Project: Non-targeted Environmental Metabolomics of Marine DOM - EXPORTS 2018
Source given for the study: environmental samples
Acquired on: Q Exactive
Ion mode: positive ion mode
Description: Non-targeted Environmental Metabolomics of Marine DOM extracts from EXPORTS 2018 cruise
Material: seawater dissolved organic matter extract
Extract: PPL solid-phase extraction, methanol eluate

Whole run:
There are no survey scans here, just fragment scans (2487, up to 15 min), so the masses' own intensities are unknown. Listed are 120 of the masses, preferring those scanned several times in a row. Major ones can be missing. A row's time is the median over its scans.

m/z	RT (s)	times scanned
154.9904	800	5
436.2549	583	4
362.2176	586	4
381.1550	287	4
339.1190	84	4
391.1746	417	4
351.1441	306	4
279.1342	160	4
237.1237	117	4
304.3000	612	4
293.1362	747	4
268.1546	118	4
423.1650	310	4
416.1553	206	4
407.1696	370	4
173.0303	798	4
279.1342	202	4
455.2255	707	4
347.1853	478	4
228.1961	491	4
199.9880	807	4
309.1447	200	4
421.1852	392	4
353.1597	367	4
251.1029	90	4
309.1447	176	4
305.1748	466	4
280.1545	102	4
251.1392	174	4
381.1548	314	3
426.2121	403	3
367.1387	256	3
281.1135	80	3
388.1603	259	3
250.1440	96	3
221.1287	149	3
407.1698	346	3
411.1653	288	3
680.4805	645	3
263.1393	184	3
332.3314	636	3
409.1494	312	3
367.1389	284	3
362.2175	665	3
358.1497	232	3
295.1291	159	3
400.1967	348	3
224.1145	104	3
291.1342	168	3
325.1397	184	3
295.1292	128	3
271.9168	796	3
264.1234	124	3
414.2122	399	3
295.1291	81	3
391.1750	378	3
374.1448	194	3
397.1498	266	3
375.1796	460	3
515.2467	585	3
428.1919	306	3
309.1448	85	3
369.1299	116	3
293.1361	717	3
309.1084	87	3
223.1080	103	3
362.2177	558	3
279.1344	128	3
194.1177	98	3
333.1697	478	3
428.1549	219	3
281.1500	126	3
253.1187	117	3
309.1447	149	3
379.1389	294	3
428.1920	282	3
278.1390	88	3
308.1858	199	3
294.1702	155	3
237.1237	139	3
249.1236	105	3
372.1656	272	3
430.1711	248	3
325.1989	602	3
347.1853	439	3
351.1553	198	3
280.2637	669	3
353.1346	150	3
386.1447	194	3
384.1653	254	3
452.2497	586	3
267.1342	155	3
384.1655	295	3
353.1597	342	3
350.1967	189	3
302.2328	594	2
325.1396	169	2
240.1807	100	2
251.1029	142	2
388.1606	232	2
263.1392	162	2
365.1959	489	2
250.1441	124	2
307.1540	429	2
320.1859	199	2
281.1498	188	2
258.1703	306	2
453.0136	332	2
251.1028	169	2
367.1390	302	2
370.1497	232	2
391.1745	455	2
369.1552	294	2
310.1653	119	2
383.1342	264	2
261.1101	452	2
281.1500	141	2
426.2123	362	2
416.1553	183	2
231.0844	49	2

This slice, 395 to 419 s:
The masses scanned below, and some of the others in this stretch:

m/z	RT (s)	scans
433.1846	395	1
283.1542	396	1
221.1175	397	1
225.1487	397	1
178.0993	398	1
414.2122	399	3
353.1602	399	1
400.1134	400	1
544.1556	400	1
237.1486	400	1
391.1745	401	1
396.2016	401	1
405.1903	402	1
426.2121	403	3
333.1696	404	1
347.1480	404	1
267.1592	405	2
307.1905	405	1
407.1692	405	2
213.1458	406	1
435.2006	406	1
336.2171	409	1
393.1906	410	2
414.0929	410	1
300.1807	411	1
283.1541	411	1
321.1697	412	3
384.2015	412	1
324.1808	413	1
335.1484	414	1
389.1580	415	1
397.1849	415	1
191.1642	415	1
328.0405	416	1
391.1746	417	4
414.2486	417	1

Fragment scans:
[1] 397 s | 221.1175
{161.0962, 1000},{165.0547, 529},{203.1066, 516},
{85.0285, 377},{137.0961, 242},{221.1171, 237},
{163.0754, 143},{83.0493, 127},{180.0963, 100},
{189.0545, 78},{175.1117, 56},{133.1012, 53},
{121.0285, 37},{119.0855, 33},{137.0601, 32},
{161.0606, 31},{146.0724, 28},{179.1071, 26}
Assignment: The ion is C13H17O3+.
Peak assignments: 221.1171 = C13H17O3+ (precursor) | 203.1066 = C13H15O2+ loss of H2O | 175.1117 = C12H15O+ loss of CH2O2 | 165.0547 = C9H9O3+ loss of C4H8 | 163.0754 = C10H11O2+ loss of C3H6O | 161.0962 = C11H13O+ loss of C2H4O2 | 137.0961 = C9H13O+ loss of C4H4O2 | 133.1012 = C10H13+ loss of C3H4O3 | 85.0285 = C4H5O2+ loss of C9H12O | 83.0493 = C5H7O+ loss of C8H10O2

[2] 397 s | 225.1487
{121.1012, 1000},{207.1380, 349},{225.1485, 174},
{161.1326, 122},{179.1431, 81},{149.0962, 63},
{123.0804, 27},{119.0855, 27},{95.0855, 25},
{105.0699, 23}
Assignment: Ion C13H21O3+, likely [M+H]+ of C13H20O3; structure open.
Peak assignments: 225.1485 = C13H21O3+ (precursor) | 207.1380 = C13H19O2+ loss of H2O | 179.1431 = C12H19O+ loss of CH2O2 | 161.1326 = C12H17+ loss of CH2O2 + H2O | 149.0962 = C10H13O+ loss of C3H8O2 | 121.1012 = C9H13+ loss of C4H8O3

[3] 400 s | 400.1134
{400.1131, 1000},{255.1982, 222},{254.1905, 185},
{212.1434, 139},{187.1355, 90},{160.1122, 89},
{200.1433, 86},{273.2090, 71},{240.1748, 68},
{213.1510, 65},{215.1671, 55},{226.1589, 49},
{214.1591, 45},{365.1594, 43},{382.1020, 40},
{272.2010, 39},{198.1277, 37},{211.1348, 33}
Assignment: Neutral losses: H2O to 382.1020. Low-mass fragments fit 160.1122 C11H14N+. No formula scored well. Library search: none.

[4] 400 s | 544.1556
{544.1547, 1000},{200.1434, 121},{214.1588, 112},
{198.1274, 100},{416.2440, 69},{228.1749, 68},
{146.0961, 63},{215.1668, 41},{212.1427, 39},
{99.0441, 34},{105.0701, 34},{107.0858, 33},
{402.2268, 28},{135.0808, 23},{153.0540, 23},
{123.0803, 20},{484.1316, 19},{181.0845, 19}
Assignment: Low-mass fragments fit 146.0961 C10H12N+, 135.0808 C9H11O+, 107.0858 C8H11+, 105.0701 C8H9+, 99.0441 C5H7O2+. No formula scored well. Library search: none.

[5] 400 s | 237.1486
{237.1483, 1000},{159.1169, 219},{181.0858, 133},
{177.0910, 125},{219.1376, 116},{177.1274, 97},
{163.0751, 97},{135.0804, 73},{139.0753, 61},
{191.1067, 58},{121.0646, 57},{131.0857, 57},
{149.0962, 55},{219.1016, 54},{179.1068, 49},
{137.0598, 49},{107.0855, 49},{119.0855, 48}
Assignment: Ion C14H21O3+, likely [M+H]+ of C14H20O3; structure open.
Peak assignments: 237.1483 = C14H21O3+ (precursor) | 219.1376 = C14H19O2+ loss of H2O | 191.1067 = C12H15O2+ loss of C2H6O | 181.0858 = C10H13O3+ loss of C4H8 | 179.1068 = C11H15O2+ loss of C3H6O | 177.1274 = C12H17O+ loss of C2H4O2 | 177.0910 = C11H13O2+ loss of C3H8O | 163.0751 = C10H11O2+ loss of C4H10O | 159.1169 = C12H15+ loss of C2H6O3 | 149.0962 = C10H13O+ loss of C4H8O2 | 139.0753 = C8H11O2+ loss of C6H10O | 137.0598 = C8H9O2+ loss of C6H12O | 135.0804 = C9H11O+ loss of C5H10O2 | 131.0857 = C10H11+ loss of C4H10O3 | 121.0646 = C8H9O+ loss of C6H12O2 | 119.0855 = C9H11+ loss of C5H10O3 | 107.0855 = C8H11+ loss of C6H10O3

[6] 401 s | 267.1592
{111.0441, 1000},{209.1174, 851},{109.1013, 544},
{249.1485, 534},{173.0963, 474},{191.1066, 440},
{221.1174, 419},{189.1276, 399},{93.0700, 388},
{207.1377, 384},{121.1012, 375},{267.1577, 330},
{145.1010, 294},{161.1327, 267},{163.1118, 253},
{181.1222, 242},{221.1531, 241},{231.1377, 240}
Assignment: Ion C15H23O4+, likely [M+H]+ of C15H22O4; structure open.
Peak assignments: 267.1577 = C15H23O4+ (precursor) | 249.1485 = C15H21O3+ loss of H2O | 231.1377 = C15H19O2+ loss of 2 H2O | 221.1531 = C14H21O2+ loss of CH2O2 | 221.1174 = C13H17O3+ loss of C2H6O | 209.1174 = C12H17O3+ loss of C3H6O | 207.1377 = C13H19O2+ loss of C2H4O2 | 191.1066 = C12H15O2+ loss of C3H8O2 | 189.1276 = C13H17O+ loss of C2H6O3 | 181.1222 = C11H17O2+ loss of C4H6O2 | 173.0963 = C12H13O+ | 163.1118 = C11H15O+ loss of C4H8O3 | 161.1327 = C12H17+ loss of C3H6O4 | 145.1010 = C11H13+ loss of C4H10O4 | 121.1012 = C9H13+ loss of C6H10O4 | 111.0441 = C6H7O2+ loss of C9H16O2 | 109.1013 = C8H13+ loss of C7H10O4 | 93.0700 = C7H9+ loss of C8H14O4

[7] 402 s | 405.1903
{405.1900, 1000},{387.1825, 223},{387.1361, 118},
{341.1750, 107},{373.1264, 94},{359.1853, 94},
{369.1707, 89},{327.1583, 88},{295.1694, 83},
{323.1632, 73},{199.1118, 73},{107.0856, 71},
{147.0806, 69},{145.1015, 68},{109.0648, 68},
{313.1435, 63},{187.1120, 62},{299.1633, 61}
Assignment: Tentative composition C22H29O7+.
Peak assignments: 405.1900 = C22H29O7+ (precursor) | 369.1707 = C22H25O5+ loss of 2 H2O | 359.1853 = C21H27O5+ loss of CH2O2 | 341.1750 = C21H25O4+ loss of CH2O2 + H2O | 327.1583 = C20H23O4+ loss of C2H6O3 | 313.1435 = C19H21O4+ loss of C3H8O3 | 295.1694 = C20H23O2+ loss of C2H6O5 | 199.1118 = C14H15O+ | 187.1120 = C13H15O+ | 147.0806 = C10H11O+ | 145.1015 = C11H13+ | 109.0648 = C7H9O+ | 107.0856 = C8H11+

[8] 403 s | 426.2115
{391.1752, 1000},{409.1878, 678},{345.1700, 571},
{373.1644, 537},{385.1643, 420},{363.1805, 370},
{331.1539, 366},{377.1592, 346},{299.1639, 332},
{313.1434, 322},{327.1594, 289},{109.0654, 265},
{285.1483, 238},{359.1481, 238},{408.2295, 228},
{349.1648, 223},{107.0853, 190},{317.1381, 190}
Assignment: Ion C21H32NO8+, likely [M+NH4]+ of C21H28O8; structure open.
Peak assignments: 391.1752 = C21H27O7+ loss of H2O + NH3 | 377.1592 = C20H25O7+ | 373.1644 = C21H25O6+ loss of 2 H2O + NH3 | 363.1805 = C20H27O6+ loss of CH5NO2 | 359.1481 = C20H23O6+ | 349.1648 = C19H25O6+ loss of C2H7NO2 | 345.1700 = C20H25O5+ | 331.1539 = C19H23O5+ | 327.1594 = C20H23O4+ | 317.1381 = C18H21O5+ | 313.1434 = C19H21O4+ | 299.1639 = C19H23O3+ | 285.1483 = C18H21O3+ | 109.0654 = C7H9O+ | 107.0853 = C8H11+

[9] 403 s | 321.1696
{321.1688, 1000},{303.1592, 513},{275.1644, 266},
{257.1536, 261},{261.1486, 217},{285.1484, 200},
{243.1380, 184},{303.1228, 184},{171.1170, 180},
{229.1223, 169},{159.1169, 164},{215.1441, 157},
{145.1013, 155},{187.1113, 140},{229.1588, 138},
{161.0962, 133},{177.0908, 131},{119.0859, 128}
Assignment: The ion is C18H25O5+.
Peak assignments: 321.1688 = C18H25O5+ (precursor) | 303.1592 = C18H23O4+ loss of H2O | 285.1484 = C18H21O3+ loss of 2 H2O | 275.1644 = C17H23O3+ loss of CH2O2 | 261.1486 = C16H21O3+ loss of C2H4O2 | 257.1536 = C17H21O2+ loss of CH2O2 + H2O | 243.1380 = C16H19O2+ loss of C2H6O3 | 229.1588 = C16H21O+ loss of C2H4O4 | 229.1223 = C15H17O2+ loss of C3H8O3 | 215.1441 = C15H19O+ loss of C3H6O4 | 187.1113 = C13H15O+ loss of C5H10O4 | 177.0908 = C11H13O2+ loss of C7H12O3 | 171.1170 = C13H15+ loss of C5H10O5 | 161.0962 = C11H13O+ loss of C7H12O4 | 159.1169 = C12H15+ loss of C6H10O5 | 145.1013 = C11H13+ loss of C7H12O5 | 119.0859 = C9H11+

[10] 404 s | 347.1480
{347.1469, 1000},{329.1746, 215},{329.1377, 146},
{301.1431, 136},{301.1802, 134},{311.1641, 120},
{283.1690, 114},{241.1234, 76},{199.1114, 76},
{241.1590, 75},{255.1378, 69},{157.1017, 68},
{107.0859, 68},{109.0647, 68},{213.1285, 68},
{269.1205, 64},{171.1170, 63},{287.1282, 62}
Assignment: Neutral losses: H2O to 329.1377, CH2O2 to 301.1431. Low-mass fragments fit 171.1170 C13H15+, 157.1017 C12H13+, 109.0647 C7H9O+, 107.0859 C8H11+. No formula scored well. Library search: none.

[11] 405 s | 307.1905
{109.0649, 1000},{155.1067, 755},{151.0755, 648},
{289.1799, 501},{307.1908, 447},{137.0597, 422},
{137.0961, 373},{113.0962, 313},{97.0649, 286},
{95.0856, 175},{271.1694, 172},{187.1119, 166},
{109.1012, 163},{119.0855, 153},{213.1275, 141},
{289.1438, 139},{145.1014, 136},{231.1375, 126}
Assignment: The ion is C18H27O4+.
Peak assignments: 307.1908 = C18H27O4+ (precursor) | 289.1799 = C18H25O3+ loss of H2O | 271.1694 = C18H23O2+ loss of 2 H2O | 231.1375 = C15H19O2+ loss of C3H8O2 | 213.1275 = C15H17O+ | 187.1119 = C13H15O+ loss of C5H12O3 | 155.1067 = C9H15O2+ loss of C9H12O2 | 151.0755 = C9H11O2+ loss of C9H16O2 | 145.1014 = C11H13+ loss of C7H14O4 | 137.0961 = C9H13O+ loss of C9H14O3 | 137.0597 = C8H9O2+ loss of C10H18O2 | 119.0855 = C9H11+ loss of C9H16O4 | 113.0962 = C7H13O+ loss of C11H14O3 | 109.1012 = C8H13+ loss of C10H14O4 | 109.0649 = C7H9O+ loss of C11H18O3 | 97.0649 = C6H9O+ | 95.0856 = C7H11+

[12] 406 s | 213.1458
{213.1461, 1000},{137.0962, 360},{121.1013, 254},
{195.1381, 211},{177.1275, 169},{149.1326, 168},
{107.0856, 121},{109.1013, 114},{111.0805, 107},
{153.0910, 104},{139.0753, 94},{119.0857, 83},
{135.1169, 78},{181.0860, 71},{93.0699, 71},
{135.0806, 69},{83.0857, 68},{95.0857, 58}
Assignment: Tentative composition C10H22NaO3+. This ion alone may not settle the call.

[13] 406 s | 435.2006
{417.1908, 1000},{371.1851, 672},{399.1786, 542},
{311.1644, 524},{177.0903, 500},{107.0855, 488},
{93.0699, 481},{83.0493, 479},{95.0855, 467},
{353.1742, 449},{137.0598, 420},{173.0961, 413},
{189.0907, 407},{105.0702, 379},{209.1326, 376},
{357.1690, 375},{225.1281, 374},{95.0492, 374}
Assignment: Ion C23H31O8+, likely [M+H]+ of C23H30O8; structure open. This scan alone may not settle the call.
Peak assignments: 417.1908 = C23H29O7+ loss of H2O | 371.1851 = C22H27O5+ loss of CH2O2 + H2O | 357.1690 = C21H25O5+ loss of C2H6O3 | 353.1742 = C22H25O4+ | 311.1644 = C20H23O3+ loss of C3H8O5 | 225.1281 = C16H17O+ | 209.1326 = C16H17+ | 189.0907 = C12H13O2+ | 177.0903 = C11H13O2+ | 173.0961 = C12H13O+ | 137.0598 = C8H9O2+ | 107.0855 = C8H11+ | 105.0702 = C8H9+ | 95.0855 = C7H11+ | 95.0492 = C6H7O+ | 93.0699 = C7H9+ | 83.0493 = C5H7O+

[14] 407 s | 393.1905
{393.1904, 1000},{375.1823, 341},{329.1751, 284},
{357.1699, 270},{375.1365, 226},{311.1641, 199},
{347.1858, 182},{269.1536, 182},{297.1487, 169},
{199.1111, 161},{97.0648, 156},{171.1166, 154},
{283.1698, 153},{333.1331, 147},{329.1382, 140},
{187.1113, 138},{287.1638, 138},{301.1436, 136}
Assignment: Ion C21H29O7+, likely [M+H]+ of C21H28O7; structure open. Likely class: Prenol lipids.
Peak assignments: 393.1904 = C21H29O7+ (precursor) | 357.1699 = C21H25O5+ loss of 2 H2O | 347.1858 = C20H27O5+ loss of CH2O2 | 333.1331 = C18H21O6+ loss of C3H8O | 329.1751 = C20H25O4+ loss of CH2O2 + H2O | 329.1382 = C19H21O5+ | 311.1641 = C20H23O3+ | 301.1436 = C18H21O4+ loss of C3H8O3 | 297.1487 = C19H21O3+ | 287.1638 = C18H23O3+ loss of C3H6O4 | 283.1698 = C19H23O2+ loss of C2H6O5 | 269.1536 = C18H21O2+ loss of C3H8O5 | 199.1111 = C14H15O+ loss of C7H14O6 | 187.1113 = C13H15O+ | 171.1166 = C13H15+ | 97.0648 = C6H9O+

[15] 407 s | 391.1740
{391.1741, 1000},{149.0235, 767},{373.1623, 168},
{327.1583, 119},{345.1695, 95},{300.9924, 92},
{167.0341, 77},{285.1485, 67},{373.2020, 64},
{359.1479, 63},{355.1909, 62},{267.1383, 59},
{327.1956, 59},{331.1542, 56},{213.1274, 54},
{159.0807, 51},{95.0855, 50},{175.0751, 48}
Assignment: Ion C21H27O7+, likely [M+H]+ of C21H26O7; structure open.
Peak assignments: 391.1741 = C21H27O7+ (precursor) | 345.1695 = C20H25O5+ loss of CH2O2 | 331.1542 = C19H23O5+ loss of C2H4O2 | 327.1583 = C20H23O4+ loss of CH2O2 + H2O | 285.1485 = C18H21O3+ loss of C3H6O4 | 267.1383 = C18H19O2+ loss of C3H8O5 | 213.1274 = C15H17O+ loss of C6H10O6 | 175.0751 = C11H11O2+ | 167.0341 = C8H7O4+ | 159.0807 = C11H11O+ | 149.0235 = C8H5O3+ | 95.0855 = C7H11+

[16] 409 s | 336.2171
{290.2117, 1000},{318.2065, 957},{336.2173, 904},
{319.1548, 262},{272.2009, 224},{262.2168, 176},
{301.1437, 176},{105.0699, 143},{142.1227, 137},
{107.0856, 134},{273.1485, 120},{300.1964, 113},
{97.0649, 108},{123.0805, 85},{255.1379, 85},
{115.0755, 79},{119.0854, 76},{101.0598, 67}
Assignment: The ion is C19H30NO4+.
Peak assignments: 336.2173 = C19H30NO4+ (precursor) | 318.2065 = C19H28NO3+ loss of H2O | 300.1964 = C19H26NO2+ loss of 2 H2O | 290.2117 = C18H28NO2+ loss of CH2O2 | 273.1485 = C17H21O3+ | 272.2009 = C18H26NO+ loss of CH2O2 + H2O | 262.2168 = C17H28NO+ loss of C2H2O3 | 255.1379 = C17H19O2+ | 142.1227 = C8H16NO+ loss of C11H14O3 | 119.0854 = C9H11+ | 115.0755 = C6H11O2+ | 107.0856 = C8H11+ | 105.0699 = C8H9+ | 101.0598 = C5H9O2+ | 97.0649 = C6H9O+

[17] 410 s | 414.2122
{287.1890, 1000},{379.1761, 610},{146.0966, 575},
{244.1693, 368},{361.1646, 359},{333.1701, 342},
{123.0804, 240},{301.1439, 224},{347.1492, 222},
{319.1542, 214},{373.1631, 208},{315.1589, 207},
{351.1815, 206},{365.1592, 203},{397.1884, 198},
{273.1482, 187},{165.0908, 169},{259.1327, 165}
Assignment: The ion is C20H32NO8+.
Peak assignments: 379.1761 = C20H27O7+ loss of H2O + NH3 | 365.1592 = C19H25O7+ | 361.1646 = C20H25O6+ loss of 2 H2O + NH3 | 351.1815 = C19H27O6+ loss of CH5NO2 | 347.1492 = C19H23O6+ | 333.1701 = C19H25O5+ | 319.1542 = C18H23O5+ | 315.1589 = C19H23O4+ | 301.1439 = C18H21O4+ | 287.1890 = C18H25NO2+• | 273.1482 = C17H21O3+ | 244.1693 = C16H22NO+ loss of C4H10O7 | 165.0908 = C10H13O2+

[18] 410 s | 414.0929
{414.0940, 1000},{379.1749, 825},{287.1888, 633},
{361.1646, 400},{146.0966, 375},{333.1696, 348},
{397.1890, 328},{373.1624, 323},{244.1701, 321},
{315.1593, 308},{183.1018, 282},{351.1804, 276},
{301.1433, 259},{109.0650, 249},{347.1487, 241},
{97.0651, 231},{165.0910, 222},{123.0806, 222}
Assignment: Low-mass fragments fit 146.0966 C10H12N+, 109.0650 C7H9O+, 97.0651 C6H9O+. No formula scored well. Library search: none.

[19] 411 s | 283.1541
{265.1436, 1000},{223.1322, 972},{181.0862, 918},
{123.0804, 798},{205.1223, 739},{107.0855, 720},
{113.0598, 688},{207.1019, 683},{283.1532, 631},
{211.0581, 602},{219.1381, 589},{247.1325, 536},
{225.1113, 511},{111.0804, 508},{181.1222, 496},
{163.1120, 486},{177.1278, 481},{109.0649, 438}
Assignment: Ion C15H23O5+, likely [M+H]+ of C15H22O5; structure open.
Peak assignments: 283.1532 = C15H23O5+ (precursor) | 265.1436 = C15H21O4+ loss of H2O | 247.1325 = C15H19O3+ loss of 2 H2O | 223.1322 = C13H19O3+ loss of C2H4O2 | 219.1381 = C14H19O2+ loss of CH2O2 + H2O | 207.1019 = C12H15O3+ loss of C3H8O2 | 205.1223 = C13H17O2+ loss of C2H6O3 | 181.1222 = C11H17O2+ loss of C4H6O3 | 181.0862 = C10H13O3+ loss of C5H10O2 | 177.1278 = C12H17O+ loss of C3H6O4 | 163.1120 = C11H15O+ loss of C4H8O4 | 113.0598 = C6H9O2+ loss of C9H14O3 | 111.0804 = C7H11O+ loss of C8H12O4 | 109.0649 = C7H9O+ loss of C8H14O4 | 107.0855 = C8H11+ loss of C7H12O5

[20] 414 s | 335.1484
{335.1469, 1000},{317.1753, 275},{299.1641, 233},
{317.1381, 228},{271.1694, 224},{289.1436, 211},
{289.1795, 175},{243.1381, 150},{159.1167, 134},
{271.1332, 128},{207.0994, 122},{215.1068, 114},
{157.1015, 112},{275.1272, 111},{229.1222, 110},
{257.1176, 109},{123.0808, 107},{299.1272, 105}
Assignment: Neutral losses: H2O to 317.1381, CH2O2 to 289.1436, CH2O2 + H2O to 271.1332, C6H8O6 to 159.1167. Low-mass fragments fit 159.1167 C12H15+, 157.1015 C12H13+. No formula scored well. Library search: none.

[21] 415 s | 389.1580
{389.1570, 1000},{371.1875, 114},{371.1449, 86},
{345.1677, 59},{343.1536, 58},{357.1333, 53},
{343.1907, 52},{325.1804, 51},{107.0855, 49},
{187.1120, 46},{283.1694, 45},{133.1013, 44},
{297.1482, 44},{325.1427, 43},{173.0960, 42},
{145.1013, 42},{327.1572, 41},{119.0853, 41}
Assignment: The ion is C19H26NaO7+. This ion alone may not settle the call.
Peak assignments: 389.1570 = C19H26NaO7+ (precursor) | 345.1677 = C18H26NaO5+ loss of CO2 | 327.1572 = C18H24NaO4+ loss of CH2O3 | 297.1482 = C19H21O3+ | 187.1120 = C13H15O+ | 173.0960 = C12H13O+ | 145.1013 = C11H13+ | 133.1013 = C10H13+ | 119.0853 = C9H11+ | 107.0855 = C8H11+

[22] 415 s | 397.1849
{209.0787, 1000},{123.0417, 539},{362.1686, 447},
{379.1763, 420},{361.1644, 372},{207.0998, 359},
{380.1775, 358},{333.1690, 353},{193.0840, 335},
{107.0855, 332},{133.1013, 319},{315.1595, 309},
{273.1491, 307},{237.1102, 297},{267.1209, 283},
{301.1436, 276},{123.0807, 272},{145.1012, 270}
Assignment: Ion C18H30NaO8+, likely [M+Na]+ of C18H30O8; structure open. This scan alone may not settle the call.
Peak assignments: 301.1436 = C18H21O4+ | 273.1491 = C17H21O3+ | 267.1209 = C12H20NaO5+ loss of C6H10O3 | 237.1102 = C11H18NaO4+ loss of C7H12O4 | 209.0787 = C9H14NaO4+ loss of C9H16O4 | 207.0998 = C10H16NaO3+ loss of C8H14O5 | 193.0840 = C9H14NaO3+ | 145.1012 = C11H13+ | 133.1013 = C10H13+ | 123.0417 = C5H8NaO2+ | 107.0855 = C8H11+

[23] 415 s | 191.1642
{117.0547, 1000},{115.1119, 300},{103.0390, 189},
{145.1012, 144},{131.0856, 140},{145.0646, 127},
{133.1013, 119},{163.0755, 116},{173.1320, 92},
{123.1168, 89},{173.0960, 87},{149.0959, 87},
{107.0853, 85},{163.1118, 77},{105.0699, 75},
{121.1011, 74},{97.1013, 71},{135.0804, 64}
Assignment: Tentative composition C10H23O3+. Much of the strong signal is not assigned to this ion.

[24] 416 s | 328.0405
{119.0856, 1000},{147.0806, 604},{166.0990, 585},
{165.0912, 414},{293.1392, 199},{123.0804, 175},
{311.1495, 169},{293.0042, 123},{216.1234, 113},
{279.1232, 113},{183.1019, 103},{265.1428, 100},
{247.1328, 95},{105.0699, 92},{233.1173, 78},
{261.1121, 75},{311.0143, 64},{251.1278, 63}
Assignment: Neutral losses: H2O + NH3 to 293.0042. Low-mass fragments fit 119.0856 C9H11+, 105.0699 C8H9+. Candidate ion formulas, none certain: C14H15ClNO4S+, score 0.30. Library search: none.

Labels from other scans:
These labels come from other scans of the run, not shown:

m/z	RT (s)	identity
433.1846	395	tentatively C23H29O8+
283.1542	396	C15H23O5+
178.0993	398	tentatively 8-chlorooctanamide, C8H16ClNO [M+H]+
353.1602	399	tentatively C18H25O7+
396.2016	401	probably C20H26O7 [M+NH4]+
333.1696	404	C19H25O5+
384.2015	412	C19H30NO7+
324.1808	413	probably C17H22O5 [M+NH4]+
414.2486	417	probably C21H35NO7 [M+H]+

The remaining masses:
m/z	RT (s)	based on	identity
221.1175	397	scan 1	C13H17O3+
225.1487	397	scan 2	probably C13H20O3 [M+H]+
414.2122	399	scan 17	C20H32NO8+
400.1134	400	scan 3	unknown
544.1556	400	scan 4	unknown
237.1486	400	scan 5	probably C14H20O3 [M+H]+
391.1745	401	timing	probably [M+H-H2O]+ of the molecule that gives 426.2121 (C21H28O8)
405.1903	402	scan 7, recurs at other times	tentatively C22H29O7+ (perhaps background, or a peak's tail)
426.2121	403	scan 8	probably C21H28O8 [M+NH4]+
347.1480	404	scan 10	unknown
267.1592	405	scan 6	probably C15H22O4 [M+H]+
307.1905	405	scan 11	C18H27O4+
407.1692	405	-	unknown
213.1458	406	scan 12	tentatively C10H22NaO3+
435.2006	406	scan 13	probably C23H30O8 [M+H]+
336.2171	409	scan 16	C19H30NO4+
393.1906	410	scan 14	probably C21H28O7 [M+H]+
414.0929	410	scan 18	unknown
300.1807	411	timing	probably [M+NH4]+ of the molecule that gives 283.1541 (C15H22O5)
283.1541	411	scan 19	probably C15H22O5 [M+H]+
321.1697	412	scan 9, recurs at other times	C18H25O5+ (perhaps background, or a peak's tail)
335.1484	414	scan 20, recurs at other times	unknown (perhaps background, or a peak's tail)
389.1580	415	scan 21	probably C19H26NaO7+
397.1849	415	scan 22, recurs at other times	probably C18H30O8 [M+Na]+ (perhaps background, or a peak's tail)
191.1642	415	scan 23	tentatively C10H23O3+ (the spectrum may be mixed)
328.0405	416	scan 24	unknown
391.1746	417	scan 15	probably C21H26O7 [M+H]+

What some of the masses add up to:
- At 403 s, 2 masses probably come from one molecule, C21H28O8: 426.2121 [M+NH4]+ and 391.1745 [M+H-H2O]+.
- At 411 s, 2 masses probably come from one molecule, C15H22O5: 283.1541 [M+H]+ and 300.1807 [M+NH4]+.